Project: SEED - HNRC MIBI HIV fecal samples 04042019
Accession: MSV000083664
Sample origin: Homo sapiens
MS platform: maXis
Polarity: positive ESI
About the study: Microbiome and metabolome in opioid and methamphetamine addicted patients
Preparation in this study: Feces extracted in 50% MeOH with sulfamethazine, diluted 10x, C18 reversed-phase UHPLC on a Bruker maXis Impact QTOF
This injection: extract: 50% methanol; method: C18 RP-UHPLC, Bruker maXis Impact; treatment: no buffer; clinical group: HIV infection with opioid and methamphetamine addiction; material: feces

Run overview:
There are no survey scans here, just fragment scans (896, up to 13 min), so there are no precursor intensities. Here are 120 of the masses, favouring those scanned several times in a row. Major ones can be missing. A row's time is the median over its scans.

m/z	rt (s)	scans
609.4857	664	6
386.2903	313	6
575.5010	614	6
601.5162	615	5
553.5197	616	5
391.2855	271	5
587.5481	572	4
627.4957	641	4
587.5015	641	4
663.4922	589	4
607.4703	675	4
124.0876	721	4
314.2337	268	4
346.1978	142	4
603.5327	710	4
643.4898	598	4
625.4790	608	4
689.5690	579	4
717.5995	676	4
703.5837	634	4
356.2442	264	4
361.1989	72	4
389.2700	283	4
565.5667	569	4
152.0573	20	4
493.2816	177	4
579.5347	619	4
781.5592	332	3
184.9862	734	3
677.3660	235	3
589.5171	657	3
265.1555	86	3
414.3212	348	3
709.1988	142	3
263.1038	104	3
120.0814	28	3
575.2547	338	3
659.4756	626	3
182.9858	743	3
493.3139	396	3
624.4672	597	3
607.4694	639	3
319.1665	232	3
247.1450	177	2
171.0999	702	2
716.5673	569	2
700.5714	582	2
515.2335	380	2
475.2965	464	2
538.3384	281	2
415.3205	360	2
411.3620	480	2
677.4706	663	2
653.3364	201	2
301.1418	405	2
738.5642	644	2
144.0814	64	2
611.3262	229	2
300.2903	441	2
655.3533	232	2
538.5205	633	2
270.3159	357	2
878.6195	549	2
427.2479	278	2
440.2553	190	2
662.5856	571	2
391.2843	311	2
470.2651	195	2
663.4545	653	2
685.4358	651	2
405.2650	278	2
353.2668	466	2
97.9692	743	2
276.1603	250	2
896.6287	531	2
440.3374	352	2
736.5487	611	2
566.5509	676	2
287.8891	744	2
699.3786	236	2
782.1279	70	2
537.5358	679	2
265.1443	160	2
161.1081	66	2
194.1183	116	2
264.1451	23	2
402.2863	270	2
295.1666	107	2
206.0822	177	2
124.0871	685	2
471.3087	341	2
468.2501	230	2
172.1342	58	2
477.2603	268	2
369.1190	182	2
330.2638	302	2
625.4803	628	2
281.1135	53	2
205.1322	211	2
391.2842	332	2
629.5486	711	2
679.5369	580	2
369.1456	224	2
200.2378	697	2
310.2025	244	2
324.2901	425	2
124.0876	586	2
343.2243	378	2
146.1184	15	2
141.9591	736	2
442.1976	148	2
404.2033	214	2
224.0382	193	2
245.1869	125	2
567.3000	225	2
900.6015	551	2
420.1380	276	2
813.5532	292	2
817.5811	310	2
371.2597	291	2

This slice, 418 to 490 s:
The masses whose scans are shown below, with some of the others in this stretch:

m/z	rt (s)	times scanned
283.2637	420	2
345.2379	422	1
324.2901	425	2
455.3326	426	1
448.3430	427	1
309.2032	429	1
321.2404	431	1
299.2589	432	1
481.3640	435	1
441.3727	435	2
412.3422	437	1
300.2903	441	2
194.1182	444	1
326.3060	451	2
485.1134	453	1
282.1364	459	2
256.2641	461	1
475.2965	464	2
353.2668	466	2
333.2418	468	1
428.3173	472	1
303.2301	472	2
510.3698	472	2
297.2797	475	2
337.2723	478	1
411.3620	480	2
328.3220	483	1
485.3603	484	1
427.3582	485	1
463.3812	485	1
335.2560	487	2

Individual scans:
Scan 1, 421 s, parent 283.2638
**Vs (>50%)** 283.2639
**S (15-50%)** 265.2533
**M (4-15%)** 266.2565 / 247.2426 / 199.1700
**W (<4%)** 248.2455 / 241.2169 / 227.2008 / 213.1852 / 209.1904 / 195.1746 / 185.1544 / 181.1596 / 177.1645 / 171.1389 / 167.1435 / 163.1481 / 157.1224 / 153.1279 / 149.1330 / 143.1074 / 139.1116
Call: The ion is C18H35O2+.
Peaks:
  283.2639 precursor
  265.2533 C18H33O+ (loss of H2O)
  247.2426 C18H31+ (loss of 2 H2O)
  227.2008 C14H27O2+ (loss of C4H8)
  213.1852 C13H25O2+ (loss of C5H10)
  209.1904 C14H25O+ (loss of C4H10O)
  199.1700 C12H23O2+ (loss of C6H12)
  195.1746 C13H23O+ (loss of C5H12O)
  185.1544 C11H21O2+ (loss of C7H14)
  181.1596 C12H21O+
  171.1389 C10H19O2+
  167.1435 C11H19O+
  157.1224 C9H17O2+

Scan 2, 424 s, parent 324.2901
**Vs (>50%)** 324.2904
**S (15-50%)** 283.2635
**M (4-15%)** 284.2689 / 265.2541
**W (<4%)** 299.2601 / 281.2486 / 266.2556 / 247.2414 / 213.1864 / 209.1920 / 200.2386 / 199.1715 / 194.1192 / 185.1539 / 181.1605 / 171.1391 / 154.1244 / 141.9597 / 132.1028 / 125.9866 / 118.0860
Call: The ion is C20H38NO2+.
Peaks:
  324.2904 precursor
  283.2635 C18H35O2+ (loss of C2H3N)
  265.2541 C18H33O+ (loss of C2H5NO)
  247.2414 C18H31+ (loss of C2H7NO2)
  213.1864 C13H25O2+
  199.1715 C12H23O2+

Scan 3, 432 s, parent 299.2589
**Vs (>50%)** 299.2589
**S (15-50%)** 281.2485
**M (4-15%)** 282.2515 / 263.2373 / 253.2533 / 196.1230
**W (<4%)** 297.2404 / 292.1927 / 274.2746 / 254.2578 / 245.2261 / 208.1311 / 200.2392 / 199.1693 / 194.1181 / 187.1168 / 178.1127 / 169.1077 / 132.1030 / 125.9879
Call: Ion C18H35O3+, likely [M+H]+ of C18H34O3; structure open.
Structure candidates for C18H34O3 [M+H]+, most likely first:
  FA 18:1+1O, CCCCCCCCC1OC1CCCCCCCC(=O)O 0.23
  10-Oxooctadecanoic acid, CCCCCCCCC(=O)CCCCCCCCC(=O)O 0.04
  not listed 0.73
Peaks:
  299.2589 precursor
  281.2485 C18H33O2+ (loss of H2O)
  263.2373 C18H31O+ (loss of 2 H2O)
  253.2533 C17H33O+ (loss of CH2O2)
  245.2261 C18H29+ (loss of 3 H2O)

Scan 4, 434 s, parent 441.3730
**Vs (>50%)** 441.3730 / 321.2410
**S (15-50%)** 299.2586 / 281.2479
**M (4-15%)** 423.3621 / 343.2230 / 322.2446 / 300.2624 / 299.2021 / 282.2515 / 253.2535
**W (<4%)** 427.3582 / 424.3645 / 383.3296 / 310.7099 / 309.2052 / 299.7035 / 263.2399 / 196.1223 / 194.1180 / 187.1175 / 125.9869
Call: The ion is C30H49O2+. This scan alone may not settle the call.

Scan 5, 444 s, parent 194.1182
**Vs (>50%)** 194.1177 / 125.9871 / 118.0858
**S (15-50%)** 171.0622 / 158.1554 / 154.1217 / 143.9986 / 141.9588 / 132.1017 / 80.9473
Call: Ion formula probably C11H16NO2+.

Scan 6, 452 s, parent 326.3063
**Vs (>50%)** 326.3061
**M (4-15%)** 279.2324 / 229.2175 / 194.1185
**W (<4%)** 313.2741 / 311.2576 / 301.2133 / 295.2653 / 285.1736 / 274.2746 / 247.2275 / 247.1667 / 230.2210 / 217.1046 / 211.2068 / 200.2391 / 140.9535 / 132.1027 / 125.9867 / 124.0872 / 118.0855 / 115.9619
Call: Losses from the precursor: CH5N to 295.2653. Fragments with one fitting formula: 118.0855 C5H12NO2+.

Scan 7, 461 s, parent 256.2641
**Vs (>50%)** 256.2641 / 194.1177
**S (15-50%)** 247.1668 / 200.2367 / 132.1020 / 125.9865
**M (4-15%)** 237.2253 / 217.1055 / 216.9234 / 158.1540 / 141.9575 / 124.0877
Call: The ion is C16H34NO+. This scan alone may not settle the call.

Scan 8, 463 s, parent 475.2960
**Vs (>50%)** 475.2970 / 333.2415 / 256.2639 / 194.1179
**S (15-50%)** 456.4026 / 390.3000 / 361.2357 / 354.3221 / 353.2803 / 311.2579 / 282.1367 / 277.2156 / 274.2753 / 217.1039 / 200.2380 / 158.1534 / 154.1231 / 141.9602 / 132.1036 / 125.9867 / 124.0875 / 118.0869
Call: The ion is C28H44O4P+. This scan alone may not settle the call. Much of the strong signal is not assigned to this ion.

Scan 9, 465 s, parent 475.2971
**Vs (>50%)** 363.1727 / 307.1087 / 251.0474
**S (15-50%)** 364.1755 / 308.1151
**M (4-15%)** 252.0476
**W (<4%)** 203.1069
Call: Ion C28H44O4P+, likely [M+H]+ of C28H43O4P; structure open. Likely class: Organic phosphoric acids and derivatives.
Peaks:
  363.1727 C20H28O4P+
  307.1087 C16H20O4P+
  251.0474 C12H12O4P+

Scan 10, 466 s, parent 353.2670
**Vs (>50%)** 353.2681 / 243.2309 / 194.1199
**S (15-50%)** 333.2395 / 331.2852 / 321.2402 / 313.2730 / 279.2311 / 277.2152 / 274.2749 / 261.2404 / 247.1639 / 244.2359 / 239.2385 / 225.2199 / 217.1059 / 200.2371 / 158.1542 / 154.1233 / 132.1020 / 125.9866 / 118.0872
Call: Losses from the precursor: CH4O to 321.2402. Fragments with one fitting formula: 118.0872 C5H12NO2+.

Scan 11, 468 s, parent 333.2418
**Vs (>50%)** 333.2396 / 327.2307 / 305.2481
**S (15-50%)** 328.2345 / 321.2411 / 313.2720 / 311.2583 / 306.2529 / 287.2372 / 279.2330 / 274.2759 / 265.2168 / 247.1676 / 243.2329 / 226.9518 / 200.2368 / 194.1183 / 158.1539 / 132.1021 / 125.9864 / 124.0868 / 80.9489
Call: Losses from the precursor: CO to 305.2481, CH2O2 to 287.2372.

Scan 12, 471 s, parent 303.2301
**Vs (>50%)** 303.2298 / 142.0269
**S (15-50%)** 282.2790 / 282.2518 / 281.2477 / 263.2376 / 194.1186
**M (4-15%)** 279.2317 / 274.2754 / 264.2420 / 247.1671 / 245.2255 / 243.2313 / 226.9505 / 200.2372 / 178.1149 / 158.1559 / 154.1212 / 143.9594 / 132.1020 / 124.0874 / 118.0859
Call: The ion is C18H32NaO2+. Another ion of the same compound would help confirm this. Much of the strong signal is not assigned to this ion.

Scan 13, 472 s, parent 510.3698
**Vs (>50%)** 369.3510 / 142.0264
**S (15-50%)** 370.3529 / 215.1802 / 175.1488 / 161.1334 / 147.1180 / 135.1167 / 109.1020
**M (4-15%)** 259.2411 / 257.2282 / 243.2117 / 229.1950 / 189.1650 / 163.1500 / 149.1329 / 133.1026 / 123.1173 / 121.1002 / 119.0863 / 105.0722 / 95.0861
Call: [M+H]+ of C29H52NO4P; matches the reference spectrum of CC(C)CCCC(C)C1CCC2C3CC=C4CC(OP(=O)(O)OCCN)CCC4(C)C3CCC12C.
Peaks:
  369.3510 C27H45+ (*C1CCC2(C)C(=CCC3C2CCC2(C)C(C(C)CCCC(C)C)CCC32)C1)
  259.2411 C19H31+
  257.2282 C19H29+
  243.2117 C18H27+
  229.1950 C17H25+
  215.1802 C16H23+
  189.1650 C14H21+
  175.1488 C13H19+
  163.1500 C12H19+
  161.1334 C12H17+
  149.1329 C11H17+
  147.1180 C11H15+
  142.0264 C2H9NO4P+
  135.1167 C10H15+
  133.1026 C10H13+
  123.1173 C9H15+
  121.1002 C9H13+
  119.0863 C9H11+
  109.1020 C8H13+
  95.0861 C7H11+

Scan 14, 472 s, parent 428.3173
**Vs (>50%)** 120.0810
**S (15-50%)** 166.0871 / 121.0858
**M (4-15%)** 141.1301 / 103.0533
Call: Tentatively the lipid FA 18:2 amide of phenylalanine (C27H41NO3, [M+H]+).
Peaks:
  166.0871 C9H12NO2+
  120.0810 C8H10N+
  103.0533 C8H7+

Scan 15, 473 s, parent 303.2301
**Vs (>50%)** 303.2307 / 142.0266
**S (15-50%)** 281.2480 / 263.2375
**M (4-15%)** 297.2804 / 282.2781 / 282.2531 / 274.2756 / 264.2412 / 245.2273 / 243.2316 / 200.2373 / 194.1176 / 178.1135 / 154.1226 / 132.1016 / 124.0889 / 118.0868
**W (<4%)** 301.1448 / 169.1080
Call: The ion is C18H32NaO2+. Another ion of the same compound would help confirm this. Much of the strong signal is not assigned to this ion.

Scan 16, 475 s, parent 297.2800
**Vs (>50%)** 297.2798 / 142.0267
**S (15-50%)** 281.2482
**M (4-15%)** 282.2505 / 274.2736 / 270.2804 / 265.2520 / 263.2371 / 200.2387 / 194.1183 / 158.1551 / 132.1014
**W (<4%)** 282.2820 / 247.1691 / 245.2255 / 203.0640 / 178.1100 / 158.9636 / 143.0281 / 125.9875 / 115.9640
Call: Ion formula probably C19H37O2+. This scan alone may not settle the call. Much of the strong signal is not assigned to this ion.

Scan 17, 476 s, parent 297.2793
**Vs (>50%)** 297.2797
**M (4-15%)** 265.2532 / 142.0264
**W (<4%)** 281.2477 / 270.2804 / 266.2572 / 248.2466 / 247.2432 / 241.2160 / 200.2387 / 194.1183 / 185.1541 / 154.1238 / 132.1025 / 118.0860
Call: Tentatively the lipid FA 18:1 methyl ester (C19H36O2, [M+H]+).
Peaks:
  297.2797 precursor
  281.2477 C18H33O2+ (loss of CH4)
  265.2532 C18H33O+ (loss of CH4O)
  247.2432 C18H31+
  241.2160 C15H29O2+ (loss of C4H8)
  185.1541 C11H21O2+

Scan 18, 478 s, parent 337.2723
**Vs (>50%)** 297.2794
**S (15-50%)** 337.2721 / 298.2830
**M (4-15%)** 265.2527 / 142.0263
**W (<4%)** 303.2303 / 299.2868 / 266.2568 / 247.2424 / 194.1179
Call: Ion C19H38NaO3+, likely [M+Na]+ of C19H38O3; structure open. Likely class: Fatty Acyls. Another ion of the same compound would help confirm this.
Peaks:
  337.2721 precursor
  297.2794 C19H37O2+ (loss of HNaO)

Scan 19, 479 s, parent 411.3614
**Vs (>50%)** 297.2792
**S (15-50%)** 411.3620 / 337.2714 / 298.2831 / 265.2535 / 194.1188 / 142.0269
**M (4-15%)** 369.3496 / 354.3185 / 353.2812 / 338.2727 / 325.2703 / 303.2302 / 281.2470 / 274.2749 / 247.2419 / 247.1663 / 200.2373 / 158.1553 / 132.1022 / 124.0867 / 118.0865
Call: Ion formula probably C29H47O+. This scan alone may not settle the call. Much of the strong signal is not assigned to this ion.

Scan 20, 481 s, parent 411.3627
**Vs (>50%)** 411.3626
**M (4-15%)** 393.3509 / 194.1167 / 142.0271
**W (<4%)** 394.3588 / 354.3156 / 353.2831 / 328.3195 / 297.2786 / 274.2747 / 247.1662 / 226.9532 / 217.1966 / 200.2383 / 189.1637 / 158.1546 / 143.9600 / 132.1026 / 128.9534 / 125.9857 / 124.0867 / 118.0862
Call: The ion is C29H47O+. This scan alone may not settle the call.

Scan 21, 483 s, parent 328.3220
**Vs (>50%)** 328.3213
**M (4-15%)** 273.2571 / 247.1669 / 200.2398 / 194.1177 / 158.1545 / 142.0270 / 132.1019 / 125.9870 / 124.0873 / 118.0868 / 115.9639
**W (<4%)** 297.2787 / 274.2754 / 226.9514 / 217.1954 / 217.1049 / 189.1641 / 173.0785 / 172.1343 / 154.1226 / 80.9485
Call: Ion formula probably C20H42NO2+.

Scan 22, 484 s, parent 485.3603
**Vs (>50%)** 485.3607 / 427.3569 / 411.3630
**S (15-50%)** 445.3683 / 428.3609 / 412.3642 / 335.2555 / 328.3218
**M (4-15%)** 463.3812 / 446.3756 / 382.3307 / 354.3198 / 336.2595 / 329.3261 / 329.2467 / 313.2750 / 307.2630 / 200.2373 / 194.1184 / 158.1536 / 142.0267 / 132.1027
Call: Ion C29H50NaO4+, likely [M+Na]+ of C29H50O4; structure open. Likely class: Prenol lipids. Another ion of the same compound would help confirm this.
Peaks:
  485.3607 precursor
  335.2555 C19H36NaO3+
  313.2750 C19H37O3+

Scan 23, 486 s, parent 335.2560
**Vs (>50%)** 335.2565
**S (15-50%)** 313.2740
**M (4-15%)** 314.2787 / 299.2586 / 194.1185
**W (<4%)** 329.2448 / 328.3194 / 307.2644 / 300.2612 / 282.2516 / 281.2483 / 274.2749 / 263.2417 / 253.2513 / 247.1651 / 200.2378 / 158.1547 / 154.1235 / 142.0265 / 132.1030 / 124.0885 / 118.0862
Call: The ion is C19H36NaO3+. Another ion of the same compound would help confirm this.

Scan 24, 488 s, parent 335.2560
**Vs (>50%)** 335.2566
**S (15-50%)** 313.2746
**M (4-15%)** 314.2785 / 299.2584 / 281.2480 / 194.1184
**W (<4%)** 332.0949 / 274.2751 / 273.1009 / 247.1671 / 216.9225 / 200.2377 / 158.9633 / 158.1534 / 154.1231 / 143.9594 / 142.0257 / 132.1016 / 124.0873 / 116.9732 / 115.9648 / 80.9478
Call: The ion is C19H36NaO3+. Another ion of the same compound would help confirm this.

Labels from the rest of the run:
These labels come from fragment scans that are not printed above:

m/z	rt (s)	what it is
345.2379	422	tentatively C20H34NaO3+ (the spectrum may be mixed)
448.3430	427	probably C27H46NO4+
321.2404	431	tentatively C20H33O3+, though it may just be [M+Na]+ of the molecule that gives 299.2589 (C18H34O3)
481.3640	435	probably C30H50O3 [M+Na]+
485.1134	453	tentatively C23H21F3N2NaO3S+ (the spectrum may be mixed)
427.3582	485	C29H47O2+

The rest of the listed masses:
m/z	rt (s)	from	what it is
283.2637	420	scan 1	C18H35O2+
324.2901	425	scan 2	C20H38NO2+
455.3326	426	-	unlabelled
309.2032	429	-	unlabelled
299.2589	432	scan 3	probably C18H34O3 [M+H]+
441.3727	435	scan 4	probably C30H49O2+
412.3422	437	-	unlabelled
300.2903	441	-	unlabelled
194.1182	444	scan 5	tentatively C11H16NO2+
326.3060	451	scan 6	unlabelled
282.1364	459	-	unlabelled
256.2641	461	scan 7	probably C16H34NO+
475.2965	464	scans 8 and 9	probably C28H43O4P [M+H]+
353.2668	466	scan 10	unlabelled
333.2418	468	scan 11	unlabelled
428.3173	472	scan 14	tentatively FA 18:2 amide of phenylalanine, C27H41NO3 [M+H]+
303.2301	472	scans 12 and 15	probably C18H32NaO2+ (the spectrum may be mixed)
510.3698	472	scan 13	putatively CC(C)CCCC(C)C1CCC2C3CC=C4CC(OP(=O)(O)OCCN)CCC4(C)C3CCC12C, C29H52NO4P [M+H]+
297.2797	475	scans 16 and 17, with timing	tentatively FA 18:1 methyl ester, C19H36O2 [M+H]+, though it may just be [M+H-H2O]+ of the molecule that gives 337.2723 (C19H38O3)
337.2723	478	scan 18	probably C19H38O3 [M+Na]+
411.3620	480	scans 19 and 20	tentatively C29H47O+ (the spectrum may be mixed)
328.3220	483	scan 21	tentatively C20H42NO2+
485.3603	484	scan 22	probably C29H50O4 [M+Na]+
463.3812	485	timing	probably [M+H]+ of the molecule that gives 485.3603 (C29H50O4)
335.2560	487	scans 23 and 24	probably C19H36NaO3+

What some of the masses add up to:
- At 484 s, 2 masses probably come from one molecule, C29H50O4: 485.3603 [M+Na]+ and 463.3812 [M+H]+.